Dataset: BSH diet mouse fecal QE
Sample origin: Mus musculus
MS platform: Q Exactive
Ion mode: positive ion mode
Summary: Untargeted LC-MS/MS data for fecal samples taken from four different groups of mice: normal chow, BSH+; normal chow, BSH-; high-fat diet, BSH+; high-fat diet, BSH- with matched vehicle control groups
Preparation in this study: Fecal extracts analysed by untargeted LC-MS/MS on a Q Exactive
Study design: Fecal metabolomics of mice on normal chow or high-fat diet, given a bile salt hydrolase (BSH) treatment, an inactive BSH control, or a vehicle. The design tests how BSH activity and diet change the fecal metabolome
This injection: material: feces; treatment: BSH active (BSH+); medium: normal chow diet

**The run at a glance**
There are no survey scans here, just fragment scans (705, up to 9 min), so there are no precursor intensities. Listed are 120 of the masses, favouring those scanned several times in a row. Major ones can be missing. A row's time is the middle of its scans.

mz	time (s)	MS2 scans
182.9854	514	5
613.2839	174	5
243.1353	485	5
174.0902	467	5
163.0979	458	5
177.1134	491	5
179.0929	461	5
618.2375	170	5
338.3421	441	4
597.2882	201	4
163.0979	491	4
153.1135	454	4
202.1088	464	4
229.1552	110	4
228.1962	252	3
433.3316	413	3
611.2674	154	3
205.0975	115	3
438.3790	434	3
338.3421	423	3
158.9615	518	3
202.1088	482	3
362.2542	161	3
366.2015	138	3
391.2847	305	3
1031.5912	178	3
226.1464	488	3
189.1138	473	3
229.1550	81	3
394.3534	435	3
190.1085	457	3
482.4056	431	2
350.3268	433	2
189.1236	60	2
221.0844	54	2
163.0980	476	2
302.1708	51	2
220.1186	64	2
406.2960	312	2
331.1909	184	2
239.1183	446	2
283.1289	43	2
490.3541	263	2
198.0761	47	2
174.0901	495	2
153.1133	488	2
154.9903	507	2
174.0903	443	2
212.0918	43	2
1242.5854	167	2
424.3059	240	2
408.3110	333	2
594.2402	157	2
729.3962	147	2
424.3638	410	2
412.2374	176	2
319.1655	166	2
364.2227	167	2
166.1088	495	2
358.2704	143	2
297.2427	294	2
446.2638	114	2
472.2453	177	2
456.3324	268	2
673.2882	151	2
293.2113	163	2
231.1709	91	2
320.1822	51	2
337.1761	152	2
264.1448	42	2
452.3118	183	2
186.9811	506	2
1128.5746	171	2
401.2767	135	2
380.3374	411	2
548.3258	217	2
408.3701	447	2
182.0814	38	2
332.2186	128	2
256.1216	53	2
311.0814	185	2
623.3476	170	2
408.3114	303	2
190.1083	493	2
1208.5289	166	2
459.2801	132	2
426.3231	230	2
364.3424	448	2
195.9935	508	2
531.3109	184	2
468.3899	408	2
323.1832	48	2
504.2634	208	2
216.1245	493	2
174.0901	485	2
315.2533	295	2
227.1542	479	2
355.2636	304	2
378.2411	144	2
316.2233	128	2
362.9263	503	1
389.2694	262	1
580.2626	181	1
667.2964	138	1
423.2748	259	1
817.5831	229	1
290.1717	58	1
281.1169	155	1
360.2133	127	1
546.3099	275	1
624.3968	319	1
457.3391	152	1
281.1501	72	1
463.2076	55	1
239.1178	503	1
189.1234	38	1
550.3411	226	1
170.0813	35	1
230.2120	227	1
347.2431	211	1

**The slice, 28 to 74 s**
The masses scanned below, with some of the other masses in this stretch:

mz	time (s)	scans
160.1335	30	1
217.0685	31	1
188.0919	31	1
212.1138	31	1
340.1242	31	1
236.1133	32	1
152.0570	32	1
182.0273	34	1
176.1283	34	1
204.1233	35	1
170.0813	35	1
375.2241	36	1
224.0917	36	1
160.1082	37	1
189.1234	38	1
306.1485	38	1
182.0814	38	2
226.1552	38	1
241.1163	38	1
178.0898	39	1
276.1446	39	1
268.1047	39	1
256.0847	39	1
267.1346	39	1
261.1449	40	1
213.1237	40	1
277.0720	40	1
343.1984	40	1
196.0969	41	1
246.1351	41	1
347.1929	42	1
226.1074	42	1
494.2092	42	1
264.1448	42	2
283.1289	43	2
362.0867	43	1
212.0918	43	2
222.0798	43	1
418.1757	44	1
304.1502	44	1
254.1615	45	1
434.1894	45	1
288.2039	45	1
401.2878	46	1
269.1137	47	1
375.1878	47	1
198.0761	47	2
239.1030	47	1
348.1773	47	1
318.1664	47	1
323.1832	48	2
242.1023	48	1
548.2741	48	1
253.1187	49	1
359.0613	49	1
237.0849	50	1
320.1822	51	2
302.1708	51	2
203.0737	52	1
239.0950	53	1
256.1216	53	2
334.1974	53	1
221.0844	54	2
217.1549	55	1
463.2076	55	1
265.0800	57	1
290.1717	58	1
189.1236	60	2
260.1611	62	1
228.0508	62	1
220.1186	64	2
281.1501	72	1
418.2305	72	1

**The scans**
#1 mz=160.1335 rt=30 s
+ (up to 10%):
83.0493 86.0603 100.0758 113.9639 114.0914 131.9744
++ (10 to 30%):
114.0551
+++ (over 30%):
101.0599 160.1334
Composition C8H18NO2+; not identified further.
Fragment ions:
83.0493 C5H7O+
86.0603 C4H8NO+ (loss of C4H10O)
100.0758 C5H10NO+ (loss of C3H8O)
101.0599 C5H9O2+ (loss of C3H9N)
160.1334 precursor

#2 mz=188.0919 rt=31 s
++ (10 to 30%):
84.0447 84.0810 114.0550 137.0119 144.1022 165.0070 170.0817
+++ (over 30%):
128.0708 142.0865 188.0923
C8H14NO4+; most likely C8H13NO4 as [M+H]+. No structure assigned.
Fragment ions:
84.0447 C4H6NO+
84.0810 C5H10N+
114.0550 C5H8NO2+ (loss of C3H6O2)
128.0708 C6H10NO2+ (loss of C2H4O2)
142.0865 C7H12NO2+ (loss of CH2O2)
144.1022 C7H14NO2+ (loss of CO2)
170.0817 C8H12NO3+ (loss of H2O)
188.0923 precursor

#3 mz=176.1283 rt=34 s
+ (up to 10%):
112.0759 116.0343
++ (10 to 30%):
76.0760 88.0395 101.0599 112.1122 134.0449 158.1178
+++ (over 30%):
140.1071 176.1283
C8H18NO3+; most likely C8H17NO3 as [M+H]+. No structure assigned.
Fragment ions:
76.0760 C3H10NO+
88.0395 C3H6NO2+ (loss of C5H12O)
101.0599 C5H9O2+ (loss of C3H9NO)
112.0759 C6H10NO+
112.1122 C7H14N+ (loss of CH2O2 + H2O)
140.1071 C8H14NO+ (loss of 2 H2O)
158.1178 C8H16NO2+ (loss of H2O)
176.1283 precursor
Chance of each structure for C8H17NO3 [M+H]+:
5-(2-hydroxypropylamino)pentanoic acid, CC(O)CNCCCCC(=O)O: 0.32
5-(1-hydroxypropan-2-ylamino)pentanoic acid, CC(CO)NCCCCC(=O)O: 0.06
something else: 0.62

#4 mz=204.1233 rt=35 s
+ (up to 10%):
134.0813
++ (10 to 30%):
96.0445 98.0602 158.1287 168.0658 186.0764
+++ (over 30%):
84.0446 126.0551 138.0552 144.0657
Composition C9H18NO4+; not identified further.
Fragment ions:
84.0446 C4H6NO+
96.0445 C5H6NO+
98.0602 C5H8NO+
126.0551 C6H8NO2+
134.0813 C5H12NO3+ (loss of C4H6O)
138.0552 C7H8NO2+
144.0657 C6H10NO3+ (loss of C3H8O)
Chance of each structure for C9H19NO5 [M+H-H2O]+:
3,4,5,6-tetrahydroxy-2-(propan-2-ylamino)hexanal, CC(C)NC(C=O)C(O)C(O)C(O)CO: 0.06
6-(hydroxymethyl)-3-(propan-2-ylamino)oxane-2,4,5-triol, CC(C)NC1C(O)OC(CO)C(O)C1O: 0.06
something else: 0.88

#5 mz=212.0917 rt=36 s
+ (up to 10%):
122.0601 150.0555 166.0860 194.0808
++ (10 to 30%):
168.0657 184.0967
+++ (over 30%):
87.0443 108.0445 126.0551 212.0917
Composition C10H14NO4+; not identified further.
Fragment ions:
87.0443 C4H7O2+
108.0445 C6H6NO+
122.0601 C7H8NO+ (loss of C3H6O3)
126.0551 C6H8NO2+ (loss of C4H6O2)
150.0555 C8H8NO2+ (loss of C2H6O2)
166.0860 C9H12NO2+ (loss of CH2O2)
168.0657 C8H10NO3+ (loss of C2H4O)
184.0967 C9H14NO3+ (loss of CO)
194.0808 C10H12NO3+ (loss of H2O)
212.0917 precursor
Chance of each structure for C10H13NO4 [M+H]+:
4-[2-formyl-5-(hydroxymethyl)pyrrol-1-yl]butanoic acid, O=Cc1ccc(CO)n1CCCC(=O)O: 0.16
4-[5-hydroxy-2-(hydroxymethyl)pyridin-1-ium-1-yl]butanoate, O=C([O-])CCC[n+]1cc(O)ccc1CO: 0.08
4-(3-hydroxy-2-methyl-4-oxo-1-pyridinyl)butanoic acid, Cc1c(O)c(=O)ccn1CCCC(=O)O: 0.03
something else: 0.73

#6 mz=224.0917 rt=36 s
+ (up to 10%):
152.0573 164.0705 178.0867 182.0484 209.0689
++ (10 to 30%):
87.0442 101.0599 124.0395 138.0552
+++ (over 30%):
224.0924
Composition C11H14NO4+; not identified further.
Fragment ions:
87.0442 C4H7O2+
101.0599 C5H9O2+
124.0395 C6H6NO2+
138.0552 C7H8NO2+ (loss of C4H6O2)
164.0705 C9H10NO2+ (loss of C2H4O2)
178.0867 C10H12NO2+ (loss of CH2O2)
209.0689 C10H11NO4+•
224.0924 precursor
Chance of each structure for C11H14NO4 [M]+:
O=C(O)CCCC[n+]1cccc(C(=O)O)c1 (in silico): 0.11
CC(C)C(C(=O)O)[n+]1cccc(C(=O)O)c1 (in silico): 0.03
something else: 0.86

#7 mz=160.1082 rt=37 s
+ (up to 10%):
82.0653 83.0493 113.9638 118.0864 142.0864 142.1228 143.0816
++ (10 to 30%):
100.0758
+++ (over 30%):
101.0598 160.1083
C6H14N3O2+; most likely C6H13N3O2 as [M+H]+. No structure assigned. Class: Carboxylic acids and derivatives.
Fragment ions:
82.0653 C5H8N+ (loss of CH6N2O2)
100.0758 C5H10NO+ (loss of CH4N2O)
101.0598 C5H9O2+ (loss of CH5N3)
118.0864 C5H12NO2+ (loss of CH2N2)
143.0816 C6H11N2O2+ (loss of NH3)
160.1083 precursor
Chance of each structure for C6H13N3O2 [M+H]+:
Guanidinobutyric acid methyl ester, COC(=O)CCCNC(=N)N: 0.37
delta-guanidinovaleric acid, N=C(N)NCCCCC(=O)O: 0.07
something else: 0.56

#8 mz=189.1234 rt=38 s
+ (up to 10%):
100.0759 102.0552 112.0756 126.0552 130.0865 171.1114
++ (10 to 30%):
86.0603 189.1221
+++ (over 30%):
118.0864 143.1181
C8H17N2O3+; most likely C8H16N2O3 as [M+H]+. No structure assigned.
Fragment ions:
86.0603 C4H8NO+
102.0552 C4H8NO2+ (loss of C4H9NO)
112.0756 C6H10NO+ (loss of C2H7NO2)
118.0864 C5H12NO2+ (loss of C3H5NO)
143.1181 C7H15N2O+ (loss of CH2O2)
189.1221 precursor
Chance of each structure for C8H16N2O3 [M+H]+:
Ala-Val, CC(N)C(=O)NC(C(=O)O)C(C)C: 0.16
something else: 0.84

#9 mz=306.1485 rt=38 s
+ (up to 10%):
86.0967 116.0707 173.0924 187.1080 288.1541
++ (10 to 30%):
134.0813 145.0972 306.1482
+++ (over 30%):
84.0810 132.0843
Level 4: C12H23N3O4S | [M+H]+.
Fragment ions:
84.0810 C5H10N+
86.0967 C5H12N+
116.0707 C5H10NO2+
132.0843 C6H14NS+
134.0813 C5H12NO3+
145.0972 C6H13N2O2+
187.1080 C8H15N2O3+
306.1482 precursor

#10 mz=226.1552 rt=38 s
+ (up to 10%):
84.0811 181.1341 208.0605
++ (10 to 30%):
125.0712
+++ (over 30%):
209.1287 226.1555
C11H20N3O2+; most likely C11H19N3O2 as [M+H]+. No structure assigned.
Fragment ions:
84.0811 C5H10N+
125.0712 C6H9N2O+
181.1341 C10H17N2O+ (loss of CH3NO)
209.1287 C11H17N2O2+ (loss of NH3)
226.1555 precursor
Chance of each structure for C11H19N3O2 [M+H]+:
NCCCCC1NC(=O)C2CCCN2C1=O: 0.40
something else: 0.60

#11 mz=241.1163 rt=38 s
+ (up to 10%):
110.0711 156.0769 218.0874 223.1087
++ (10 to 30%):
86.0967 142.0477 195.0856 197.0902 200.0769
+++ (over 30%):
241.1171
C9H18N2NaO4+; most likely C9H18N2O4 as [M+Na]+. No structure assigned.
Fragment ions:
86.0967 C5H12N+
142.0477 C4H9NNaO3+ (loss of C5H9NO)
197.0902 C7H14N2NaO3+ (loss of C2H4O)
241.1171 precursor

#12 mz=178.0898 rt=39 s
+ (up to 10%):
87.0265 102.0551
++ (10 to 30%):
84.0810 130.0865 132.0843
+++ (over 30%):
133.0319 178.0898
Composition C7H16NO2S+; not identified further.
Fragment ions:
84.0810 C5H10N+ (loss of C2H6O2S)
87.0265 C4H7S+ (loss of C3H9NO2)
102.0551 C4H8NO2+ (loss of C3H8S)
130.0865 C6H12NO2+ (loss of CH4S)
132.0843 C6H14NS+ (loss of CH2O2)
133.0319 C5H9O2S+ (loss of C2H7N)
178.0898 precursor

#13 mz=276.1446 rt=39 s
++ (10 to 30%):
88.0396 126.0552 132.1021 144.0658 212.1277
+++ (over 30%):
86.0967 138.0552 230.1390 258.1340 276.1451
Composition C12H22NO6+; not identified further.
Fragment ions:
86.0967 C5H12N+
88.0396 C3H6NO2+
126.0552 C6H8NO2+
132.1021 C6H14NO2+
138.0552 C7H8NO2+
144.0658 C6H10NO3+
212.1277 C11H18NO3+ (loss of CH2O2 + H2O)
230.1390 C11H20NO4+ (loss of CH2O2)
258.1340 C12H20NO5+ (loss of H2O)
276.1451 precursor

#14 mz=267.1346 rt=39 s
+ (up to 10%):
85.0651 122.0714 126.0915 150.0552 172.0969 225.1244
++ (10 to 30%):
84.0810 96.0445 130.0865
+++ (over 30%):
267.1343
Composition C13H19N2O4+; not identified further.
Fragment ions:
84.0810 C5H10N+
85.0651 C5H9O+
96.0445 C5H6NO+
126.0915 C7H12NO+
130.0865 C6H12NO2+
150.0552 C8H8NO2+
172.0969 C8H14NO3+ (loss of C5H5NO)
225.1244 C11H17N2O3+ (loss of C2H2O)
267.1343 precursor
Chance of each structure for C13H18N2O4 [M+H]+:
CC(=O)NC(CCCCn1ccc(=O)cc1)C(=O)O (in silico): 0.12
CC(=O)NC(CCCC[n+]1cccc(O)c1)C(=O)[O-] (in silico): 0.03
something else: 0.85

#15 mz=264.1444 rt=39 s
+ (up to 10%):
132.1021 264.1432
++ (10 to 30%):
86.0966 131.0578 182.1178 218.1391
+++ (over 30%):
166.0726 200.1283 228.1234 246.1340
Level 3: related to the [M+H]+ ion of a known compound, CC(C)CC(NC(C=O)C(O)C(O)C(O)CO)C(=O)O, with -CH2O (-30.0106 Da). Ion C11H22NO6+, neutral C11H21NO6. The scaffold is a hypothesis.
Fragment ions:
86.0966 C5H12N+
132.1021 C6H14NO2+
182.1178 C10H16NO2+
200.1283 C10H18NO3+ (loss of CH2O2 + H2O)
218.1391 C10H20NO4+ (loss of CH2O2)
228.1234 C11H18NO4+ (loss of 2 H2O)
246.1340 C11H20NO5+ (loss of H2O)
264.1432 precursor

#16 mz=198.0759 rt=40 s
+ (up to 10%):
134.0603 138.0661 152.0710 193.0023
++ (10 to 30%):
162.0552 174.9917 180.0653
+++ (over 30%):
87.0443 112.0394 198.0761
C9H12NO4+; most likely C9H11NO4 as [M+H]+. No structure assigned.
Fragment ions:
87.0443 C4H7O2+
112.0394 C5H6NO2+ (loss of C4H6O2)
134.0603 C8H8NO+ (loss of CH2O2 + H2O)
162.0552 C9H8NO2+ (loss of 2 H2O)
180.0653 C9H10NO3+ (loss of H2O)
198.0761 precursor

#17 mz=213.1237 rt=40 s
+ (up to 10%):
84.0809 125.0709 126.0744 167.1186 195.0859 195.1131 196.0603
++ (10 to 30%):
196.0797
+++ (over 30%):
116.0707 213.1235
C10H17N2O3+; most likely C10H16N2O3 as [M+H]+. No structure assigned.
Fragment ions:
84.0809 C5H10N+
116.0707 C5H10NO2+ (loss of C5H7NO)
125.0709 C6H9N2O+ (loss of C4H8O2)
167.1186 C9H15N2O+ (loss of CH2O2)
195.1131 C10H15N2O2+ (loss of H2O)
213.1235 precursor
Chance of each structure for C10H16N2O3 [M+H]+:
Pro-Pro, O=C(O)C1CCCN1C(=O)C1CCCN1: 0.18
1-(2-aminopent-4-enoyl)pyrrolidine-2-carboxylic acid, C=CCC(N)C(=O)N1CCCC1C(=O)O: 0.05
something else: 0.77

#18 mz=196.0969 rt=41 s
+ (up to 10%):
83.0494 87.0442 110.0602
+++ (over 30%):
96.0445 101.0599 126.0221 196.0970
Composition C10H14NO3+; not identified further.
Fragment ions:
83.0494 C5H7O+
87.0442 C4H7O2+
96.0445 C5H6NO+
101.0599 C5H9O2+ (loss of C5H5NO)
110.0602 C6H8NO+ (loss of C4H6O2)
196.0970 precursor
Chance of each structure for C10H13NO3 [M+H]+:
5-(4-oxo-1-pyridinyl)pentanoic acid, O=C(O)CCCCn1ccc(=O)cc1: 0.13
something else: 0.87

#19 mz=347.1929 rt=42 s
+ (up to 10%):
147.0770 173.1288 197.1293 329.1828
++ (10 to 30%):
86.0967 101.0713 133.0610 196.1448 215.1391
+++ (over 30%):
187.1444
C14H27N4O6+; most likely C14H26N4O6 as [M+H]+. No structure assigned.
Fragment ions:
86.0967 C5H12N+
101.0713 C4H9N2O+
133.0610 C4H9N2O3+
147.0770 C5H11N2O3+
173.1288 C8H17N2O2+
187.1444 C9H19N2O2+
196.1448 C10H18N3O+
197.1293 C10H17N2O2+
215.1391 C10H19N2O3+
329.1828 C14H25N4O5+ (loss of H2O)
Chance of each structure for C14H26N4O6 [M+H]+:
Thr-Leu-Asn, CC(C)CC(NC(=O)C(N)C(C)O)C(=O)NC(CC(N)=O)C(=O)O: 0.12
Thr-Ile-Asn, CCC(C)C(NC(=O)C(N)C(C)O)C(=O)NC(CC(N)=O)C(=O)O: 0.03
something else: 0.85

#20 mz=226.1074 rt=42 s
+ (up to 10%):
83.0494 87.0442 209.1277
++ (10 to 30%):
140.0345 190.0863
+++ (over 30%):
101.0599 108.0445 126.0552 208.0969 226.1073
C11H16NO4+; most likely C11H15NO4 as [M+H]+. No structure assigned.
Fragment ions:
83.0494 C5H7O+
87.0442 C4H7O2+
101.0599 C5H9O2+
108.0445 C6H6NO+
126.0552 C6H8NO2+
140.0345 C6H6NO3+ (loss of C5H10O)
190.0863 C11H12NO2+ (loss of 2 H2O)
208.0969 C11H14NO3+ (loss of H2O)
226.1073 precursor

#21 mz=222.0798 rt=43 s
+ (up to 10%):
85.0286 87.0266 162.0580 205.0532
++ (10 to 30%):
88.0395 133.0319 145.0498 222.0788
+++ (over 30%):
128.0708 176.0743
C8H16NO4S+; most likely C8H15NO4S as [M+H]+. No structure assigned.
Fragment ions:
85.0286 C4H5O2+
88.0395 C3H6NO2+
128.0708 C6H10NO2+ (loss of C2H6O2S)
133.0319 C5H9O2S+ (loss of C3H7NO2)
145.0498 C6H9O4+ (loss of C2H7NS)
176.0743 C7H14NO2S+ (loss of CH2O2)
205.0532 C8H13O4S+ (loss of NH3)
222.0788 precursor

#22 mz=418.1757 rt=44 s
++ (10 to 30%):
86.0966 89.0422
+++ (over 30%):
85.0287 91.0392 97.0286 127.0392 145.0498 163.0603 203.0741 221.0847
C15H32NO10S+; most likely C15H28O10S as [M+NH4]+. No structure assigned. Class: Organooxygen compounds.
Fragment ions:
85.0287 C4H5O2+
89.0422 C4H9S+
91.0392 C3H7O3+
97.0286 C5H5O2+
127.0392 C6H7O3+
145.0498 C6H9O4+
163.0603 C6H11O5+
203.0741 C9H15O3S+
221.0847 C9H17O4S+
Chance of each structure for C15H28O10S [M+NH4]+:
CC(C)SC1OC(CO)C(O)C(O)C1OC1OC(CO)C(O)C(O)C1O: 0.10
CC(C)SC1OC(CO)C(OC2OC(CO)C(O)C(O)C2O)C(O)C1O (in silico): 0.04
something else: 0.86

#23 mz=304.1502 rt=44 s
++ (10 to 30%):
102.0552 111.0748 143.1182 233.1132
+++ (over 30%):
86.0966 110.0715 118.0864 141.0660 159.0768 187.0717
C12H22N3O6+; most likely C12H21N3O6 as [M+H]+. No structure assigned.
Fragment ions:
86.0966 C5H12N+
102.0552 C4H8NO2+
110.0715 C5H8N3+
118.0864 C5H12NO2+
141.0660 C6H9N2O2+
143.1182 C7H15N2O+
159.0768 C6H11N2O3+
187.0717 C7H11N2O4+
233.1132 C9H17N2O5+ (loss of C3H5NO)

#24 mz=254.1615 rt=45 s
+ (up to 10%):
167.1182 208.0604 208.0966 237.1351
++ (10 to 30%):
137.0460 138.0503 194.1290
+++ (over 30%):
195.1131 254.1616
Composition C11H20N5O2+; not identified further.
Fragment ions:
137.0460 C5H5N4O+
167.1182 C9H15N2O+ (loss of C2H5N3O)
194.1290 C10H16N3O+ (loss of CH4N2O)
195.1131 C10H15N2O2+ (loss of CH5N3)
237.1351 C11H17N4O2+ (loss of NH3)
254.1616 precursor

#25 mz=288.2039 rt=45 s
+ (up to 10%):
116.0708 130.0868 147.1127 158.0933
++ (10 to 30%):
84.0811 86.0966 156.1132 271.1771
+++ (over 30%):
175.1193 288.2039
Formula C12H25N5O3, ion [M+H]+. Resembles isoleucylarginine (CCC(C)C(N)C(=O)NC(CCCN=C(N)N)C(=O)O) but not peak for peak; possibly an isomer.
Fragment ions:
84.0811 C5H10N+
86.0966 C5H12N+
116.0708 C5H10NO2+
130.0868 C6H12NO2+
147.1127 C6H15N2O2+
156.1132 C7H14N3O+
158.0933 C6H12N3O2+
175.1193 C6H15N4O2+
271.1771 C12H23N4O3+ (loss of NH3)
288.2039 precursor

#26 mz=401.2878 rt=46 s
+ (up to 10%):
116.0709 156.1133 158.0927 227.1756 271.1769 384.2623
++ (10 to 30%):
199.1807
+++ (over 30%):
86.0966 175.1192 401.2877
[M+H]+ of C18H36N6O4: isoleucylleucylarginine, CCC(C)C(N)C(=O)NC(CC(C)C)C(=O)NC(CCCN=C(N)N)C(=O)O, or an isomer much like it.
Fragment ions:
86.0966 C5H12N+
116.0709 C5H10NO2+
156.1133 C7H14N3O+
158.0927 C6H12N3O2+
175.1192 C6H15N4O2+
199.1807 C11H23N2O+
227.1756 C12H23N2O2+
271.1769 C12H23N4O3+
384.2623 C18H34N5O4+ (loss of NH3)
401.2877 precursor

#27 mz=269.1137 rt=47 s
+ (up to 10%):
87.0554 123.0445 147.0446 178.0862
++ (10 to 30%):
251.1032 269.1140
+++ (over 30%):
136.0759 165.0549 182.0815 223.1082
C12H16N2O5, [M+H]+: Ser-Tyr or an isomer (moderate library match). NC(CO)C(=O)NC(Cc1ccc(O)cc1)C(=O)O.
Fragment ions:
87.0554 C3H7N2O+
123.0445 C7H7O2+
136.0759 C8H10NO+
147.0446 C9H7O2+
165.0549 C9H9O3+
178.0862 C10H12NO2+ (loss of C2H5NO3)
182.0815 C9H12NO3+ (loss of C3H5NO2)
223.1082 C11H15N2O3+ (loss of CH2O2)
251.1032 C12H15N2O4+ (loss of H2O)
269.1140 precursor

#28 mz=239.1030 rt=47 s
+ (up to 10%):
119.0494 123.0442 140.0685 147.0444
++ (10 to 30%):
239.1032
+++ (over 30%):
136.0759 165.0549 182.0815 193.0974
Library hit: Gly-Tyr; C11H14N2O4; [M+H]+; NCC(O)=NC(Cc1ccc(O)cc1)C(=O)O.
Fragment ions:
119.0494 C8H7O+
123.0442 C7H7O2+
136.0759 C8H10NO+ tyrosine immonium
147.0444 C9H7O2+ (loss of C2H8N2O2)
165.0549 C9H9O3+ (piece *C(Cc1ccc(O)cc1)C(=O)O)
182.0815 C9H12NO3+ (loss of C2H3NO)
193.0974 C10H13N2O2+ (loss of CH2O2)
239.1032 precursor

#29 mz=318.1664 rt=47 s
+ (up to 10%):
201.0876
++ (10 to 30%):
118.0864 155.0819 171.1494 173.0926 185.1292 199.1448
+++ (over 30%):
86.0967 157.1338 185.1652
C13H24N3O6+; most likely C13H23N3O6 as [M+H]+. No structure assigned.
Fragment ions:
86.0967 C5H12N+
118.0864 C5H12NO2+
155.0819 C7H11N2O2+
157.1338 C8H17N2O+
171.1494 C9H19N2O+
173.0926 C7H13N2O3+
185.1292 C9H17N2O2+
185.1652 C10H21N2O+
199.1448 C10H19N2O2+
201.0876 C8H13N2O4+

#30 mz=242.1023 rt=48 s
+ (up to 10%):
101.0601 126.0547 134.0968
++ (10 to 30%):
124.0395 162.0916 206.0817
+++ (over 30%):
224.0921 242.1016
C11H16NO5+; most likely C11H15NO5 as [M+H]+. No structure assigned.
Fragment ions:
101.0601 C5H9O2+
124.0395 C6H6NO2+
126.0547 C6H8NO2+
134.0968 C9H12N+
162.0916 C10H12NO+ (loss of CH4O4)
206.0817 C11H12NO3+ (loss of 2 H2O)
224.0921 C11H14NO4+ (loss of H2O)
242.1016 precursor

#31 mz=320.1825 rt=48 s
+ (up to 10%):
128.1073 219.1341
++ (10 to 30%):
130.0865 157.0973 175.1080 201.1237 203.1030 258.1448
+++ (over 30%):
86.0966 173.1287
C13H26N3O6+; most likely C13H25N3O6 as [M+H]+. No structure assigned.
Fragment ions:
86.0966 C5H12N+
128.1073 C7H14NO+
130.0865 C6H12NO2+
157.0973 C7H13N2O2+
173.1287 C8H17N2O2+
175.1080 C7H15N2O3+
201.1237 C9H17N2O3+
203.1030 C8H15N2O4+
219.1341 C9H19N2O4+
258.1448 C11H20N3O4+ (loss of C2H6O2)

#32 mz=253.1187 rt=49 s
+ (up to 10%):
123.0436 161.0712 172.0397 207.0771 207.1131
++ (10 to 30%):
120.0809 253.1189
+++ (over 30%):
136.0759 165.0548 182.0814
C12H17N2O4+; most likely C12H16N2O4 as [M+H]+. No structure assigned.
Fragment ions:
120.0809 C8H10N+
123.0436 C7H7O2+
136.0759 C8H10NO+
161.0712 C9H9N2O+ (loss of C3H8O3)
165.0548 C9H9O3+ (loss of C3H8N2O)
172.0397 C10H6NO2+
182.0814 C9H12NO3+ (loss of C3H5NO)
207.0771 C10H11N2O3+ (loss of C2H6O)
207.1131 C11H15N2O2+ (loss of CH2O2)
253.1189 precursor
Chance of each structure for C12H16N2O4 [M+H]+:
CC(N)C(=O)NC(Cc1ccc(O)cc1)C(=O)O: 0.50
CNCC(=O)NC(Cc1ccc(O)cc1)C(=O)O: 0.03
something else: 0.47

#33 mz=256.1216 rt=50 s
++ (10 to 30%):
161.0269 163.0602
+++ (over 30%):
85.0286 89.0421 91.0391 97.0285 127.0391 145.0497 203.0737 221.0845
Tentatively IPTG, CC(C)SC1OC(CO)C(O)C(O)C1O (C9H18O5S, [M+NH4]+).
Fragment ions:
85.0286 C4H5O2+
89.0421 C4H9S+
91.0391 C3H7O3+
97.0285 C5H5O2+
127.0391 C6H7O3+
145.0497 C6H9O4+
161.0269 C6H9O3S+
163.0602 C6H11O5+
203.0737 C9H15O3S+ (loss of 2 H2O + NH3)
221.0845 C9H17O4S+ (loss of H2O + NH3)
Chance of each structure for C9H18O5S [M+NH4]+:
IPTG, CC(C)SC1OC(CO)C(O)C(O)C1O: 0.59
2-(hydroxymethyl)-6-propylsulfanyloxane-3,4,5-triol, CCCSC1OC(CO)C(O)C(O)C1O: 0.11
CC(C)SC1OC(C(O)CO)C(O)C1O: 0.04
CCCSC1OC(C(O)CO)C(O)C1O: 0.03
something else: 0.23

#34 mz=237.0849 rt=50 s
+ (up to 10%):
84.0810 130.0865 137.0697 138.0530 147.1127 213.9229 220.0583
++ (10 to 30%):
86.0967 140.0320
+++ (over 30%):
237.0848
C9H14N2NaO4+; most likely C9H14N2O4 as [M+Na]+. No structure assigned. Class: Carboxylic acids and derivatives.
Fragment ions:
84.0810 C5H10N+
86.0967 C5H12N+
130.0865 C6H12NO2+
138.0530 C5H9NNaO2+ (loss of C4H5NO2)
140.0320 C4H7NNaO3+ (loss of C5H7NO)
220.0583 C9H11NNaO4+ (loss of NH3)
237.0848 precursor

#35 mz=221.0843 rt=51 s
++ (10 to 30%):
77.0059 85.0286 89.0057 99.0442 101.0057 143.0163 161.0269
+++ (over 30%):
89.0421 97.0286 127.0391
Elutes with scan 33, and together they fit one molecule, C9H18O5S, as [M+NH4]+ there and [M+H-H2O]+ here. That would make the ion C9H17O4S+.
Fragment ions:
77.0059 C2H5OS+
85.0286 C4H5O2+
89.0057 C3H5OS+
89.0421 C4H9S+
97.0286 C5H5O2+
99.0442 C5H7O2+
101.0057 C4H5OS+
127.0391 C6H7O3+
143.0163 C6H7O2S+
161.0269 C6H9O3S+ (loss of C3H8O)

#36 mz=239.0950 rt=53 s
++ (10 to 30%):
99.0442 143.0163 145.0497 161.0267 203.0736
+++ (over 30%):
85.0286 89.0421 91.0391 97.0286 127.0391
Appears at about the same time as scan 33, and the two masses fit one molecule, C9H18O5S, as [M+NH4]+ there and [M+H]+ here. That would make the ion C9H19O5S+.
Fragment ions:
85.0286 C4H5O2+
89.0421 C4H9S+
91.0391 C3H7O3+
97.0286 C5H5O2+
99.0442 C5H7O2+
127.0391 C6H7O3+
143.0163 C6H7O2S+
145.0497 C6H9O4+
161.0267 C6H9O3S+
203.0736 C9H15O3S+ (loss of 2 H2O)

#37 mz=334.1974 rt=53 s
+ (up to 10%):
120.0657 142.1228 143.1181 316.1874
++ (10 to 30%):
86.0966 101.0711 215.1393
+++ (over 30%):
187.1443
C14H28N3O6+; most likely C14H27N3O6 as [M+H]+. No structure assigned.
Fragment ions:
86.0966 C5H12N+
101.0711 C4H9N2O+
142.1228 C8H16NO+
143.1181 C7H15N2O+
187.1443 C9H19N2O2+
215.1393 C10H19N2O3+
316.1874 C14H26N3O5+ (loss of H2O)
Chance of each structure for C14H27N3O6 [M+H]+:
Thr-Leu-Thr, CC(C)CC(NC(=O)C(N)C(C)O)C(=O)NC(C(=O)O)C(C)O: 0.19
Thr-Ile-Thr, CCC(C)C(NC(=O)C(N)C(C)O)C(=O)NC(C(=O)O)C(C)O: 0.11
something else: 0.70

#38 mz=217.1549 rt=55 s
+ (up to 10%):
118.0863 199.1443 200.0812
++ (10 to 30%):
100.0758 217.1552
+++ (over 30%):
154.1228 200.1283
C10H21N2O3+; most likely C10H20N2O3 as [M+H]+. No structure assigned.
Fragment ions:
100.0758 C5H10NO+
118.0863 C5H12NO2+ (loss of C5H9NO)
154.1228 C9H16NO+ (loss of CH5NO2)
200.1283 C10H18NO3+ (loss of NH3)
217.1552 precursor
Chance of each structure for C10H20N2O3 [M+H]+:
2-(5-aminopentanoylamino)-3-methylbutanoic acid, CC(C)C(NC(=O)CCCCN)C(=O)O: 0.15
something else: 0.85

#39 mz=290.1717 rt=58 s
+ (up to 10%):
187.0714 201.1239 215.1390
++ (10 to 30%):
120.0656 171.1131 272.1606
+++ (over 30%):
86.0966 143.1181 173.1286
C12H24N3O5+; most likely C12H23N3O5 as [M+H]+. No structure assigned.
Fragment ions:
86.0966 C5H12N+
120.0656 C4H10NO3+
143.1181 C7H15N2O+
171.1131 C8H15N2O2+
173.1286 C8H17N2O2+
187.0714 C7H11N2O4+
201.1239 C9H17N2O3+ (loss of C3H7NO2)
215.1390 C10H19N2O3+ (loss of C2H5NO2)
272.1606 C12H22N3O4+ (loss of H2O)
Chance of each structure for C12H23N3O5 [M+H]+:
Leu-Ser-Ala, CC(C)CC(N)C(=O)NC(CO)C(=O)NC(C)C(=O)O: 0.08
Ser-Leu-Ala, CC(C)CC(NC(=O)C(N)CO)C(=O)NC(C)C(=O)O: 0.07
Gly-Leu-Thr, CC(C)CC(NC(=O)CN)C(=O)NC(C(=O)O)C(C)O: 0.06
something else: 0.79

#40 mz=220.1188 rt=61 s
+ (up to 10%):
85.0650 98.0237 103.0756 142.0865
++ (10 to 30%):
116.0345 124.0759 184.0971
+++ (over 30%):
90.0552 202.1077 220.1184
C9H17NO5, seen as [M+H]+. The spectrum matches pantothenic acid, C(CC(=O)O)NC(=O)C(O)C(C)(C)CO (MSI level 2).
Fragment ions:
85.0650 C5H9O+
90.0552 C3H8NO2+
98.0237 C4H4NO2+
103.0756 C5H11O2+ (piece *C(O)C(C)(C)CO)
116.0345 C4H6NO3+ (piece *C(=O)NCCC(=O)O)
124.0759 C7H10NO+
142.0865 C7H12NO2+ (loss of C2H6O3)
184.0971 C9H14NO3+ (loss of 2 H2O)
202.1077 C9H16NO4+ (loss of H2O)
220.1184 precursor

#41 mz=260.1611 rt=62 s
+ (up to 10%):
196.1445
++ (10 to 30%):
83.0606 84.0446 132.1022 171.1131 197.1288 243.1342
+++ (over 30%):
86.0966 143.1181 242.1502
C11H22N3O4+; most likely C11H21N3O4 as [M+H]+. No structure assigned.
Fragment ions:
83.0606 C4H7N2+
84.0446 C4H6NO+
86.0966 C5H12N+
132.1022 C6H14NO2+
143.1181 C7H15N2O+
171.1131 C8H15N2O2+ (loss of C3H7NO2)
196.1445 C10H18N3O+ (loss of CH2O2 + H2O)
197.1288 C10H17N2O2+ (loss of CH5NO2)
242.1502 C11H20N3O3+ (loss of H2O)
243.1342 C11H19N2O4+ (loss of NH3)
Chance of each structure for C11H21N3O4 [M+H]+:
Gln-Ile, CCC(C)C(NC(=O)C(N)CCC(N)=O)C(=O)O: 0.13
Gln-Leu, CC(C)CC(NC(=O)C(N)CCC(N)=O)C(=O)O: 0.04
something else: 0.83

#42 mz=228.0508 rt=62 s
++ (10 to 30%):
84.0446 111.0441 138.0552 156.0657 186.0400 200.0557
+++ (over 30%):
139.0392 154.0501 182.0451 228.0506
Best ion formula, uncertain: C9H10NO6+.
Fragment ions:
84.0446 C4H6NO+
111.0441 C6H7O2+
138.0552 C7H8NO2+ (loss of C2H2O4)
139.0392 C7H7O3+ (loss of C2H3NO3)
154.0501 C7H8NO3+ (loss of C2H2O3)
156.0657 C7H10NO3+ (loss of C2O3)
182.0451 C8H8NO4+ (loss of CH2O2)
186.0400 C7H8NO5+ (loss of C2H2O)
200.0557 C8H10NO5+ (loss of CO)
228.0506 precursor

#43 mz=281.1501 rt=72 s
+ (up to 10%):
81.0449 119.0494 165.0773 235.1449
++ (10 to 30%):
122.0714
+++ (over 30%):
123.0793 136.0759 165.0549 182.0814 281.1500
C14H21N2O4+; most likely C14H20N2O4 as [M+H]+. No structure assigned.
Fragment ions:
81.0449 C4H5N2+
119.0494 C8H7O+
136.0759 C8H10NO+
165.0549 C9H9O3+
182.0814 C9H12NO3+ (loss of C5H9NO)
235.1449 C13H19N2O2+ (loss of CH2O2)
281.1500 precursor
Chance of each structure for C14H20N2O4 [M+H]+:
2-(5-aminopentanoylamino)-3-(4-hydroxyphenyl)propanoic acid, NCCCCC(=O)NC(Cc1ccc(O)cc1)C(=O)O: 0.07
Val-Tyr, CC(C)C(N)C(=O)NC(Cc1ccc(O)cc1)C(=O)O: 0.06
something else: 0.87

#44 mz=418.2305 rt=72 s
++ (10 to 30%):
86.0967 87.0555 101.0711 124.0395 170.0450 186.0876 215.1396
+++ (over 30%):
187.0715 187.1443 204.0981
C17H32N5O7+; most likely C17H31N5O7 as [M+H]+. No structure assigned. Class: Polypeptides.
Fragment ions:
86.0967 C5H12N+
87.0555 C3H7N2O+
101.0711 C4H9N2O+
124.0395 C6H6NO2+
170.0450 C7H8NO4+
186.0876 C7H12N3O3+
187.0715 C7H11N2O4+
187.1443 C9H19N2O2+
204.0981 C7H14N3O4+
215.1396 C10H19N2O3+
Chance of each structure for C17H31N5O7 [M+H]+:
CC(C)CC(NC(=O)C(N)C(C)O)C(=O)NC(CC(N)=O)C(=O)NC(C)C(=O)O (in silico): 0.10
CCC(C)C(NC(=O)C(N)C(C)O)C(=O)NC(CC(N)=O)C(=O)NC(C)C(=O)O (in silico): 0.04
something else: 0.86

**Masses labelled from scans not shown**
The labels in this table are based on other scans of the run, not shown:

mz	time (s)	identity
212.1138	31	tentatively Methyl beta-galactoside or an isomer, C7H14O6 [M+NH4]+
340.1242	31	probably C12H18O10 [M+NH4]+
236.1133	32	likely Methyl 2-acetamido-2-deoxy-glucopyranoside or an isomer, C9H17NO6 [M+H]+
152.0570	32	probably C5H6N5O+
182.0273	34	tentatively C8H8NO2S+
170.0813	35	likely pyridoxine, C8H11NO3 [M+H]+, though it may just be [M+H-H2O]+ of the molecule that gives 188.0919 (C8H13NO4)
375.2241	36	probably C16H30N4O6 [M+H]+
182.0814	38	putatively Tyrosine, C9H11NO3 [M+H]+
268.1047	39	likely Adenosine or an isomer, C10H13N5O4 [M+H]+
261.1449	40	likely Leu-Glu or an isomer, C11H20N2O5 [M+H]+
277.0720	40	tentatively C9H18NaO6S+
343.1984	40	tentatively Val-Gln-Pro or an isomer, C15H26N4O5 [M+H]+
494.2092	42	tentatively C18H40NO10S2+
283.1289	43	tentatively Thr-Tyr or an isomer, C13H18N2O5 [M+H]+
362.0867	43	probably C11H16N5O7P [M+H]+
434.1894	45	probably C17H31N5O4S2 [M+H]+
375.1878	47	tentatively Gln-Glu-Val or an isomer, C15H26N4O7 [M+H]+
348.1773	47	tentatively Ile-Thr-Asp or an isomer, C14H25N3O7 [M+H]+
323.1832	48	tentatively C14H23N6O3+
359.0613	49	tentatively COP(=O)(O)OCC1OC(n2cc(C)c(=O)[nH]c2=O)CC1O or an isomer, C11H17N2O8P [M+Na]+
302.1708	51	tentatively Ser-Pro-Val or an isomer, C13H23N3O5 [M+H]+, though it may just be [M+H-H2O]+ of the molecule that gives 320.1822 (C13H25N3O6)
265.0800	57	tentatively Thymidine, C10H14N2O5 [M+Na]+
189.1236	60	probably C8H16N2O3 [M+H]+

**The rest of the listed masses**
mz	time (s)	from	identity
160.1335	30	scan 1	C8H18NO2+
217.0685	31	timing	probably [M+Na]+ of the molecule that gives 212.1138 (tentatively Methyl beta-galactoside or an isomer)
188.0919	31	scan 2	probably C8H13NO4 [M+H]+
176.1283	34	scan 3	probably C8H17NO3 [M+H]+
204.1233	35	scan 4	C9H18NO4+
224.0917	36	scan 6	C11H14NO4+
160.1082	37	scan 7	probably C6H13N3O2 [M+H]+
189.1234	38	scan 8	probably C8H16N2O3 [M+H]+
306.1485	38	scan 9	probably C12H23N3O4S [M+H]+
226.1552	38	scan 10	probably C11H19N3O2 [M+H]+
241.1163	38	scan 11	probably C9H18N2O4 [M+Na]+
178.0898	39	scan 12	C7H16NO2S+
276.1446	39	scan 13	C12H22NO6+
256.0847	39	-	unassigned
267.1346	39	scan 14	C13H19N2O4+
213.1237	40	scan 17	probably C10H16N2O3 [M+H]+
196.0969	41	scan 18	C10H14NO3+
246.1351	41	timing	probably [M+H-H2O]+ of the molecule that gives 264.1448 (C11H21NO6)
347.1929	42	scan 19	probably C14H26N4O6 [M+H]+
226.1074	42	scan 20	probably C11H15NO4 [M+H]+
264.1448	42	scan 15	probably C11H21NO6 [M+H]+
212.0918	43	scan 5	C10H14NO4+
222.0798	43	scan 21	probably C8H15NO4S [M+H]+
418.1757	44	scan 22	probably C15H28O10S [M+NH4]+
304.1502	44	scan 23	probably C12H21N3O6 [M+H]+
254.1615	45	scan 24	C11H20N5O2+
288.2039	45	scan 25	tentatively isoleucylarginine or an isomer, C12H25N5O3 [M+H]+
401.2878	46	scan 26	isoleucylleucylarginine or an isomer, C18H36N6O4 [M+H]+
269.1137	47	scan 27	tentatively Ser-Tyr or an isomer, C12H16N2O5 [M+H]+
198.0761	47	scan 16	probably C9H11NO4 [M+H]+
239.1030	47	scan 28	putatively Gly-Tyr, C11H14N2O4 [M+H]+
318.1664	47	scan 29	probably C13H23N3O6 [M+H]+
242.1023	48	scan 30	probably C11H15NO5 [M+H]+
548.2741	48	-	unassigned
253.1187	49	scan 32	probably C12H16N2O4 [M+H]+
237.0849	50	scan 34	probably C9H14N2O4 [M+Na]+
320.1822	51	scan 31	probably C13H25N3O6 [M+H]+
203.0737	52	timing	probably [M+H-2H2O]+ of the molecule that gives 256.1216 (tentatively IPTG), usually a lab contaminant
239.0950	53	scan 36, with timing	probably [M+H]+ of the molecule that gives 256.1216 (tentatively IPTG), usually a lab contaminant
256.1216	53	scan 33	tentatively IPTG, C9H18O5S [M+NH4]+, usually a lab contaminant
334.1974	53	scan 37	probably C14H27N3O6 [M+H]+
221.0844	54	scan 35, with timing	probably [M+H-H2O]+ of the molecule that gives 256.1216 (tentatively IPTG), usually a lab contaminant
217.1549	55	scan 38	probably C10H20N2O3 [M+H]+
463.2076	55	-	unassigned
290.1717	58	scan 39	probably C12H23N3O5 [M+H]+
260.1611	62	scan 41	probably C11H21N3O4 [M+H]+
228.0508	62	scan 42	tentatively C9H10NO6+
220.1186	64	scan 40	putatively pantothenic acid, C9H17NO5 [M+H]+
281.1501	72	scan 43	probably C14H20N2O4 [M+H]+
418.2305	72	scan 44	probably C17H31N5O7 [M+H]+

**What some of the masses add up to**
- At 31 s, 2 masses probably come from one molecule, tentatively Methyl beta-galactoside or an isomer (C7H14O6): 212.1138 [M+NH4]+ and 217.0685 [M+Na]+.
- At 42 s, 2 masses probably come from one molecule, C11H21NO6: 264.1448 [M+H]+ and 246.1351 [M+H-H2O]+.
- At 53 s, 4 masses probably come from one molecule, tentatively IPTG (C9H18O5S), usually a lab contaminant: 256.1216 [M+NH4]+, 239.0950 [M+H]+, 221.0844 [M+H-H2O]+ and 203.0737 [M+H-2H2O]+.